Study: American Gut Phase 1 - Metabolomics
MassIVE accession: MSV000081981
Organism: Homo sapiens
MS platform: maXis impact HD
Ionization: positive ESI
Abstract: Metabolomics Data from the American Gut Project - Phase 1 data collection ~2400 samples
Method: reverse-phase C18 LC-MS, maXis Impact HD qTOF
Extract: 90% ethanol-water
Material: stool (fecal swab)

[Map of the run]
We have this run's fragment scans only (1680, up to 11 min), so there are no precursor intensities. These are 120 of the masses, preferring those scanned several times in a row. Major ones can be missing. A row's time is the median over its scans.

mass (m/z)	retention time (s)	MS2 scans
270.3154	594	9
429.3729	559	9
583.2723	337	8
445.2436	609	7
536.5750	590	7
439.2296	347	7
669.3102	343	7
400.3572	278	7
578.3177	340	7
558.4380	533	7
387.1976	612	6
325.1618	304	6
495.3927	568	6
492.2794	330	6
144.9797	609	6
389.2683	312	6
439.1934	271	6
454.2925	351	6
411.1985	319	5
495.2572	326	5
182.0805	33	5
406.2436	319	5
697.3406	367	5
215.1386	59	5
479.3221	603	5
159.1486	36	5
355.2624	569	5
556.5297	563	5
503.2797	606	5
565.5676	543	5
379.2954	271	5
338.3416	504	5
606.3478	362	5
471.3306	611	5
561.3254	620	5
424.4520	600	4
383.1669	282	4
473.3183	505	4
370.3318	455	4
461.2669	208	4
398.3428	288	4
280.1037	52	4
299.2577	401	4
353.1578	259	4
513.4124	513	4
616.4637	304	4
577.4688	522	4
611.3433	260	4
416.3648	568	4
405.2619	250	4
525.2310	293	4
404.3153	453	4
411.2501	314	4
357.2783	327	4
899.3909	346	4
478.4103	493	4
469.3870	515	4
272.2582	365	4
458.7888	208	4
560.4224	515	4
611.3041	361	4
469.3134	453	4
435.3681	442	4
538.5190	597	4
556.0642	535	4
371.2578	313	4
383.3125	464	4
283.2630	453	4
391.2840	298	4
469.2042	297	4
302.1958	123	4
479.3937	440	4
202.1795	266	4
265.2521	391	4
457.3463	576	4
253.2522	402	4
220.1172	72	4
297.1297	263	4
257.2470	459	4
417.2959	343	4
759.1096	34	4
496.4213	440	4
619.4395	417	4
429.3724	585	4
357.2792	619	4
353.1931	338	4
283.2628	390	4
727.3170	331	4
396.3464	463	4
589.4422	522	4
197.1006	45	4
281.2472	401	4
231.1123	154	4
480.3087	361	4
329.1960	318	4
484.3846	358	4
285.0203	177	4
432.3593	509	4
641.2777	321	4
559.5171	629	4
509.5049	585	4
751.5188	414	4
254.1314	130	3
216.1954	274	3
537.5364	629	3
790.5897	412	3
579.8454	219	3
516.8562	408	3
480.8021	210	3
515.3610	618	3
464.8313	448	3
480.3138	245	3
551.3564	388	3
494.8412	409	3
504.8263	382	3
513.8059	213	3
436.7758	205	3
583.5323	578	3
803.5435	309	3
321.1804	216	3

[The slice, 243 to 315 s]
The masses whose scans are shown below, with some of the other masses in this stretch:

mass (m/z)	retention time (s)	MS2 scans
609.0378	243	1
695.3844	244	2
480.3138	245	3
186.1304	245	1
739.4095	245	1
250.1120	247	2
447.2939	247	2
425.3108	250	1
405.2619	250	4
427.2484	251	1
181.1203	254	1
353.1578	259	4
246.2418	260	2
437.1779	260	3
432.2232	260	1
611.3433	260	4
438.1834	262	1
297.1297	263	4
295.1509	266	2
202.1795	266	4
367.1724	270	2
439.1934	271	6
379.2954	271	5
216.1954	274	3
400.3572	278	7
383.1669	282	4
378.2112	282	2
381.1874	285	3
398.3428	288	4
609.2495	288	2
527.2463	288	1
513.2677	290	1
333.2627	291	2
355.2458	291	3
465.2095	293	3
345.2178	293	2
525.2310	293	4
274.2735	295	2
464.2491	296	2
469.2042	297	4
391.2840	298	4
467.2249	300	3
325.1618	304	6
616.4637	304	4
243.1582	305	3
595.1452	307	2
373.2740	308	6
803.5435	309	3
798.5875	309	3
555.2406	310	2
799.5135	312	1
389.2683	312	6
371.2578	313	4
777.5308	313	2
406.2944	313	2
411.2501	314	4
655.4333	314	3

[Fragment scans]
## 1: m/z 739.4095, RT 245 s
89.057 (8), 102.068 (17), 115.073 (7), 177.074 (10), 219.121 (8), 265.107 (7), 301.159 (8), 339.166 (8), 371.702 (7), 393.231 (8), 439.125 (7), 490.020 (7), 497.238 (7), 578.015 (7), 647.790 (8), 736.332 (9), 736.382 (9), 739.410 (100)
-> Ion formula probably C33H64NaO16+. Another ion of the same compound would help confirm this.

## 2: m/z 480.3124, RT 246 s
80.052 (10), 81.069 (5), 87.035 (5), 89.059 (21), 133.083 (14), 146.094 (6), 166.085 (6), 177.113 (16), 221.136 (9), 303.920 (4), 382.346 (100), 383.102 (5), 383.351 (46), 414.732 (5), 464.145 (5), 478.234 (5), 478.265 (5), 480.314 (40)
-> Ion formula probably C27H46NO4S+. This scan alone may not settle the call. (p = 0.68).
Annotated peaks:
  480.314 C27H46NO4S+ (precursor)
  382.346 C27H44N+
  166.085 C9H12NO2+

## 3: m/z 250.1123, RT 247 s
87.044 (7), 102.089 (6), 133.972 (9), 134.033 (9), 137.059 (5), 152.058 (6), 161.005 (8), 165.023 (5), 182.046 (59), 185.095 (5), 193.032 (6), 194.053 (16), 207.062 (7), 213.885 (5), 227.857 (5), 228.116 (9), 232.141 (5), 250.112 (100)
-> Ion formula probably C11H16N5S+. This scan alone may not settle the call.

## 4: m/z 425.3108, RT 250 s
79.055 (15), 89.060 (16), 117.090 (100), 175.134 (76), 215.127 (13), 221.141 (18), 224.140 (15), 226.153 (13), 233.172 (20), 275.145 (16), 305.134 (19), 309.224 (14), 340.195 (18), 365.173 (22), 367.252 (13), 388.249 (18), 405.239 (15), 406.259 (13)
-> Tentatively PPG (7), CC(O)COC(C)COC(C)COC(C)COC(C)COC(C)COC(C)CO (C21H44O8, [M+H]+).

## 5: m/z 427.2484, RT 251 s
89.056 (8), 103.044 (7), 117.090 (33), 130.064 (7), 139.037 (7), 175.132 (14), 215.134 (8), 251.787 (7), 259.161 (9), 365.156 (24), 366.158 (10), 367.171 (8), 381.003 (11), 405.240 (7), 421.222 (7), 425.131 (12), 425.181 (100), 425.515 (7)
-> Ion formula probably C24H36NaO5+. This scan alone may not settle the call.

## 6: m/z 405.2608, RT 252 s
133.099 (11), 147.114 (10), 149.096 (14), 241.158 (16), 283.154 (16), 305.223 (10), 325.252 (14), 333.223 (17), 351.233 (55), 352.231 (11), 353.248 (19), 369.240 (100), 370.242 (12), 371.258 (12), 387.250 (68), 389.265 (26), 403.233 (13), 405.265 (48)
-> Ion formula probably C22H38NaO5+. (p = 0.86).
Chance of each structure for C22H38O5 [M+Na]+:
  15(R)-15-methyl Prostaglandin F2-alpha methyl ester, CCCCCC(C)(O)C=CC1C(O)CC(O)C1CC=CCCCC(=O)OC: 0.07
  misoprostol, CCCCC(C)(O)CC=CC1C(O)CC(=O)C1CCCCCCC(=O)OC: 0.05
  17(R)-17-F2t-dihomo-IsoP, CCCCCC(O)C=CC1C(O)CC(O)C1CC=CCCCCCC(=O)O: 0.03
  none of these: 0.85
Annotated peaks:
  405.265 C22H38NaO5+ (precursor)
  387.250 C22H36NaO4+
  325.252 C21H34NaO+
  283.154 C15H23O5+
  149.096 C10H13O+

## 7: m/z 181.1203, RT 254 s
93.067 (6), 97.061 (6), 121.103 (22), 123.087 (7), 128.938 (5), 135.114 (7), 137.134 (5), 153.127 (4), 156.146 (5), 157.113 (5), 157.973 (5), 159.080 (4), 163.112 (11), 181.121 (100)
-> Losses from the precursor: CH2O2 to 135.114.

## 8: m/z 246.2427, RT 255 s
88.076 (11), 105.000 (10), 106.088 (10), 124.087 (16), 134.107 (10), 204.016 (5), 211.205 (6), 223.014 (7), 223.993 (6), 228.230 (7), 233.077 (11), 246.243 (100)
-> The ion is C14H32NO2+.

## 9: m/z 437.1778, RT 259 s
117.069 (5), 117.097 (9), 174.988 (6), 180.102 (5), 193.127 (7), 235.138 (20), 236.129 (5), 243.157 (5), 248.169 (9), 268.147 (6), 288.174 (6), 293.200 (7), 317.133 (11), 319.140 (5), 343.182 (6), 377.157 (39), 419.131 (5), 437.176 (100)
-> The ion is C20H30NaO9+. This scan alone may not settle the call.

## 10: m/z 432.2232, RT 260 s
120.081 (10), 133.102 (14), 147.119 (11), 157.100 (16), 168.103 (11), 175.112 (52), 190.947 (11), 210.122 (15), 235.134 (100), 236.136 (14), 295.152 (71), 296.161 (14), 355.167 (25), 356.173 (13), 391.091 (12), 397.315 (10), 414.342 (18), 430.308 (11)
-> Ion formula probably C20H34NO9+. (p = 0.83).
Annotated peaks:
  296.161 C16H24O5+•
  295.152 C16H23O5+
  235.134 C17H17N+•
  175.112 C12H15O+
  157.100 C12H13+
  120.081 C8H10N+

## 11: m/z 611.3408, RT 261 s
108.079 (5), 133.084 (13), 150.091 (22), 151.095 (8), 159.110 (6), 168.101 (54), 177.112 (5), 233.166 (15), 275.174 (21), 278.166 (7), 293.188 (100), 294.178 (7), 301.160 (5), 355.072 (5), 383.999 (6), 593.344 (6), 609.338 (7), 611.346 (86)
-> Ion formula probably C33H47N4O7+. This scan alone may not settle the call. (p = 0.69).
Annotated peaks:
  301.160 C22H21O+
  275.174 C16H23N2O2+
  168.101 C9H14NO2+
  150.091 C9H12NO+

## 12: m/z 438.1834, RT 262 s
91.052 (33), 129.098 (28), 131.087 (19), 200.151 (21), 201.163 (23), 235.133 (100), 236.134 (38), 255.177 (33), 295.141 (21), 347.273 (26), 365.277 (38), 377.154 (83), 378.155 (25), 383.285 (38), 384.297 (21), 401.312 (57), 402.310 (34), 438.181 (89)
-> Ion formula probably C20H30NaO9+. What was isolated is the M+1 isotope of that ion.

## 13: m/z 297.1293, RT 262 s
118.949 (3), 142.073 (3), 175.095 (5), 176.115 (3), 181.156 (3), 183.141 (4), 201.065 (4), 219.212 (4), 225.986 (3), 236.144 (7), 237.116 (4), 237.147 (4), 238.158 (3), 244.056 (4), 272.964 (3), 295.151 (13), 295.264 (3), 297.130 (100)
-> Ion formula probably C13H22NaO6+. This scan alone may not settle the call.

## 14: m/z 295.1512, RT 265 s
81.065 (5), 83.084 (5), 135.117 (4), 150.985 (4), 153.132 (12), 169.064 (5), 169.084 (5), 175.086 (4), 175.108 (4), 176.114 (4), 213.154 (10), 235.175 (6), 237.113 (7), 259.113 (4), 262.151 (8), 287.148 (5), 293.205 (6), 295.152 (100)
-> Ion formula probably C14H24NaO5+. This scan alone may not settle the call.

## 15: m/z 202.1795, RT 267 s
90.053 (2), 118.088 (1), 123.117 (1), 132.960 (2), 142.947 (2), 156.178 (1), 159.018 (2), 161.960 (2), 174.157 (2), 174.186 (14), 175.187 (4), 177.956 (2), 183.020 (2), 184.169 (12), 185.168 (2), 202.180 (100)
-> Likely formula C11H23NO2 ([M+H]+, ion C11H24NO2+). This scan alone may not settle the call. (p = 0.82).
Annotated peaks:
  202.180 C11H24NO2+ (precursor)
  184.169 C11H22NO+
  174.186 C10H24NO+
  123.117 C9H15+

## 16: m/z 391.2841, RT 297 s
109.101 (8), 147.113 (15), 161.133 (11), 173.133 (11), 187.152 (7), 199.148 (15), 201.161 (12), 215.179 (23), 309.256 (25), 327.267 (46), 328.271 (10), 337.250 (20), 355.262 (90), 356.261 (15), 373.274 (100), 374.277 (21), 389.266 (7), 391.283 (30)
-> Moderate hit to 12-Ketolithocholic acid, C(CC(=O)O)C(C)C1CCC2C3CCC4CC(O)CCC4(C)C3CC(=O)C12C; C24H38O4 as [M+H]+. The formula is firmer than the structure.
Annotated peaks:
  391.283 C24H39O4+ (precursor)
  373.274 C24H37O3+
  355.262 C24H35O2+
  337.250 C24H33O+
  327.267 C23H35O+
  309.256 C23H33+
  215.179 C16H23+
  199.148 C15H19+
  173.133 C13H17+
  161.133 C12H17+
  109.101 C8H13+

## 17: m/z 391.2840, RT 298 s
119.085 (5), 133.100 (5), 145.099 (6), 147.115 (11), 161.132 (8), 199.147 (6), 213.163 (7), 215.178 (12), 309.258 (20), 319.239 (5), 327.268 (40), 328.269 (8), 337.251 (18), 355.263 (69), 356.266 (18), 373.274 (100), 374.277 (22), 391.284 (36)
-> [M+H]+ of C24H38O4. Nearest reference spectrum 12-Ketolithocholic acid, CC(CCC(=O)O)C1CCC2C3CCC4CC(O)CCC4(C)C3CC(=O)C12C; the fit is partial, so an isomer is as likely.
Annotated peaks:
  391.284 C24H39O4+ (precursor)
  373.274 C24H37O3+
  355.263 C24H35O2+
  337.251 C24H33O+
  327.268 C23H35O+
  309.258 C23H33+
  215.178 C16H23+
  213.163 C16H21+
  199.147 C15H19+
  161.132 C12H17+
  133.100 C10H13+
  119.085 C9H11+

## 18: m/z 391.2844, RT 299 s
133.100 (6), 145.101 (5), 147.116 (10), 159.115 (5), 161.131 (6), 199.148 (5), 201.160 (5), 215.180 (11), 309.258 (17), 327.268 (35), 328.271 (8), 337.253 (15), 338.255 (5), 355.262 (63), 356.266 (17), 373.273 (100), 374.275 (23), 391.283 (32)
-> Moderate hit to 12-Ketolithocholic acid, CC(CCC(=O)O)C1CCC2C3CCC4CC(O)CCC4(C)C3CC(=O)C12C; C24H38O4 as [M+H]+. The formula is firmer than the structure.
Annotated peaks:
  391.283 C24H39O4+ (precursor)
  373.273 C24H37O3+
  355.262 C24H35O2+
  337.253 C24H33O+
  327.268 C23H35O+
  309.258 C23H33+
  215.180 C16H23+
  199.148 C15H19+
  161.131 C12H17+
  147.116 C11H15+
  145.101 C11H13+

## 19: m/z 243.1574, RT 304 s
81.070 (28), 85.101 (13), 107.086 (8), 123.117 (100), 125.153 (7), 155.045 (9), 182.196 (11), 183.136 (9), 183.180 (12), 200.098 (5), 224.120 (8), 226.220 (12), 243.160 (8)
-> The ion is C13H23O4+. (p = 0.93).
Annotated peaks:
  243.160 C13H23O4+ (precursor)
  183.136 C11H19O2+
  123.117 C9H15+
  107.086 C8H11+
  85.101 C6H13+
  81.070 C6H9+

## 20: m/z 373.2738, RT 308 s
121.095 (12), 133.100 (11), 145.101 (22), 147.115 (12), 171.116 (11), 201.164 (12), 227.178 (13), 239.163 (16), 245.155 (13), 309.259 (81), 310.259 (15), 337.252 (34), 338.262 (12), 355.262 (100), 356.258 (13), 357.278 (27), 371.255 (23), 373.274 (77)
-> The ion is C24H37O3+. (p = 1.00).
Annotated peaks:
  373.274 C24H37O3+ (precursor)
  355.262 C24H35O2+
  337.252 C24H33O+
  309.259 C23H33+
  239.163 C14H23O3+
  227.178 C17H23+
  201.164 C15H21+
  171.116 C13H15+
  145.101 C11H13+
  133.100 C10H13+

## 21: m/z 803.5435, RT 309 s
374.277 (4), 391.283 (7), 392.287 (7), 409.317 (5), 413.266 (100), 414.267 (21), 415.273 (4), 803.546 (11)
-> The ion is C48H76NaO8+. (p = 1.00). Class: Steroids and steroid derivatives.
Annotated peaks:
  803.546 C48H76NaO8+ (precursor)
  409.317 C21H45O7+

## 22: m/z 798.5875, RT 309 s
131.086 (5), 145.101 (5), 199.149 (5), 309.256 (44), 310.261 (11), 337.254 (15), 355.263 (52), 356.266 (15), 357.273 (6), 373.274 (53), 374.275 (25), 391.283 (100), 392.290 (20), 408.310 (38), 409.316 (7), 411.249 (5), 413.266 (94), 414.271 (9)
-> The ion is C48H80NO8+. Another ion of the same compound would help confirm this. (p = 0.93).
Annotated peaks:
  413.266 C26H37O4+
  408.310 C24H42NO4+
  392.290 C24H40O4+•
  391.283 C24H39O4+
  373.274 C24H37O3+
  355.263 C24H35O2+
  309.256 C23H33+
  145.101 C11H13+
  131.086 C10H11+

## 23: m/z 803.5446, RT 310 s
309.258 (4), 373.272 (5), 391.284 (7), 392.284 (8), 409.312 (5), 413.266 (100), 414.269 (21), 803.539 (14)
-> The ion is C48H76NaO8+. (p = 1.00). Class: Steroids and steroid derivatives.
Annotated peaks:
  803.539 C48H76NaO8+ (precursor)
  391.284 C24H39O4+
  309.258 C23H33+

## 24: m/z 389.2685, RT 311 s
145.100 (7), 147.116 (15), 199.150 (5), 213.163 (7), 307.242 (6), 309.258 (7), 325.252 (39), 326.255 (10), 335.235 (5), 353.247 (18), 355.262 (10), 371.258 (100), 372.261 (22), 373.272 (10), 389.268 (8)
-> The ion is C24H37O4+. (p = 1.00). Class: Steroids and steroid derivatives.
Annotated peaks:
  389.268 C24H37O4+ (precursor)
  371.258 C24H35O3+
  353.247 C24H33O2+
  335.235 C24H31O+
  325.252 C23H33O+
  309.258 C23H33+
  307.242 C23H31+
  213.163 C16H21+
  147.116 C11H15+
  145.100 C11H13+

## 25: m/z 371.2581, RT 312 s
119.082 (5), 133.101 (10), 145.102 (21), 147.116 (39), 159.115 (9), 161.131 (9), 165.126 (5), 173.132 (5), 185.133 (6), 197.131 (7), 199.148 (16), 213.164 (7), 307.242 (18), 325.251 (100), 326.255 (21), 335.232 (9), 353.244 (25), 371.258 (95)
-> The ion is C24H35O3+. Possibly formed in the source. (p = 1.00).
Annotated peaks:
  371.258 C24H35O3+ (precursor)
  325.251 C23H33O+
  307.242 C23H31+
  213.164 C16H21+
  199.148 C15H19+
  197.131 C15H17+
  173.132 C13H17+
  147.116 C11H15+
  145.102 C11H13+
  133.101 C10H13+

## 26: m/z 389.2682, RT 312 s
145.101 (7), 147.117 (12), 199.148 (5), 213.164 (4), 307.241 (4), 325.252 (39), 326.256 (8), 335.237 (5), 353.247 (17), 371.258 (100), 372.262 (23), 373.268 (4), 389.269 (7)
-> The ion is C24H37O4+. (p = 1.00).
Annotated peaks:
  389.269 C24H37O4+ (precursor)
  371.258 C24H35O3+
  353.247 C24H33O2+
  335.237 C24H31O+
  325.252 C23H33O+
  307.241 C23H31+
  213.164 C16H21+
  199.148 C15H19+
  147.117 C11H15+
  145.101 C11H13+

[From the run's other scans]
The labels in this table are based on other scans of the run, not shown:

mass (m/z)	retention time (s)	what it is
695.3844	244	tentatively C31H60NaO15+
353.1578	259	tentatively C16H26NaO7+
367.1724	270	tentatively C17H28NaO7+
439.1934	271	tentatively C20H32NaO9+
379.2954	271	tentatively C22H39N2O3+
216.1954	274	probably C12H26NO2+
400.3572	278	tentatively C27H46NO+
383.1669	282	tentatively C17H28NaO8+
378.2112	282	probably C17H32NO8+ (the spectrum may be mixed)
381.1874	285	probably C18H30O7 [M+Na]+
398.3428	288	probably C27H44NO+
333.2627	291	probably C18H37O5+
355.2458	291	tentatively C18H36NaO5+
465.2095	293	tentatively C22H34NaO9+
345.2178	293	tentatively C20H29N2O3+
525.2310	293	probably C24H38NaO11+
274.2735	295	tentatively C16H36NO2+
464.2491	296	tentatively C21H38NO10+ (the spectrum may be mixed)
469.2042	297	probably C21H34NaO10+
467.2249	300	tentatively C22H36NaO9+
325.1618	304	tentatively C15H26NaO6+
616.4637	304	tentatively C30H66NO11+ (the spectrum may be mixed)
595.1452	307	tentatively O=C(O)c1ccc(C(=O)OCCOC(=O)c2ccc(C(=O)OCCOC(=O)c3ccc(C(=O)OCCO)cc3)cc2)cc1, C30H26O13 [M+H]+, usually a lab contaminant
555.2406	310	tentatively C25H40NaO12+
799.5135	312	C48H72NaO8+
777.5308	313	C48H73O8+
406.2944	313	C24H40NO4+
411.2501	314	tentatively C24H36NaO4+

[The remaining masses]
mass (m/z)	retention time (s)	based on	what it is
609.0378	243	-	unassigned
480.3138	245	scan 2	tentatively C27H46NO4S+
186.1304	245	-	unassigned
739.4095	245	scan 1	tentatively C33H64NaO16+
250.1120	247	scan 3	tentatively C11H16N5S+
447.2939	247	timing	probably [M+Na]+ of the molecule that gives 425.3108 (tentatively PPG (7)), usually a lab contaminant
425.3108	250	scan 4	tentatively PPG (7), C21H44O8 [M+H]+, usually a lab contaminant
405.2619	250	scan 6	tentatively C22H38NaO5+
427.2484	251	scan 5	tentatively C24H36NaO5+
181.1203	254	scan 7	unassigned
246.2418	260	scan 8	probably C14H32NO2+
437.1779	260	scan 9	probably C20H30NaO9+
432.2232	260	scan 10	tentatively C20H34NO9+
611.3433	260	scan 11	tentatively C33H47N4O7+
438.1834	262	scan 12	perhaps an isotope peak of C20H30NaO9+
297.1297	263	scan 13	tentatively C13H22NaO6+
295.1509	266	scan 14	tentatively C14H24NaO5+
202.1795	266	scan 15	probably C11H23NO2 [M+H]+
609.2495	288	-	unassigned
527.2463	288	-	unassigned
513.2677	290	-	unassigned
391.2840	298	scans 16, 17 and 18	tentatively 12-Ketolithocholic acid or an isomer, C24H38O4 [M+H]+
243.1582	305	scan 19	C13H23O4+
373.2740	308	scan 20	C24H37O3+
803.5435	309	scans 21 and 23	C48H76NaO8+
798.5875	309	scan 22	probably C48H80NO8+
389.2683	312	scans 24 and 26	C24H37O4+
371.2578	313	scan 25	C24H35O3+
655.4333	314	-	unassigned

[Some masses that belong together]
- At 250 s, 2 masses probably come from one molecule, tentatively PPG (7) (C21H44O8), usually a lab contaminant: 425.3108 [M+H]+ and 447.2939 [M+Na]+.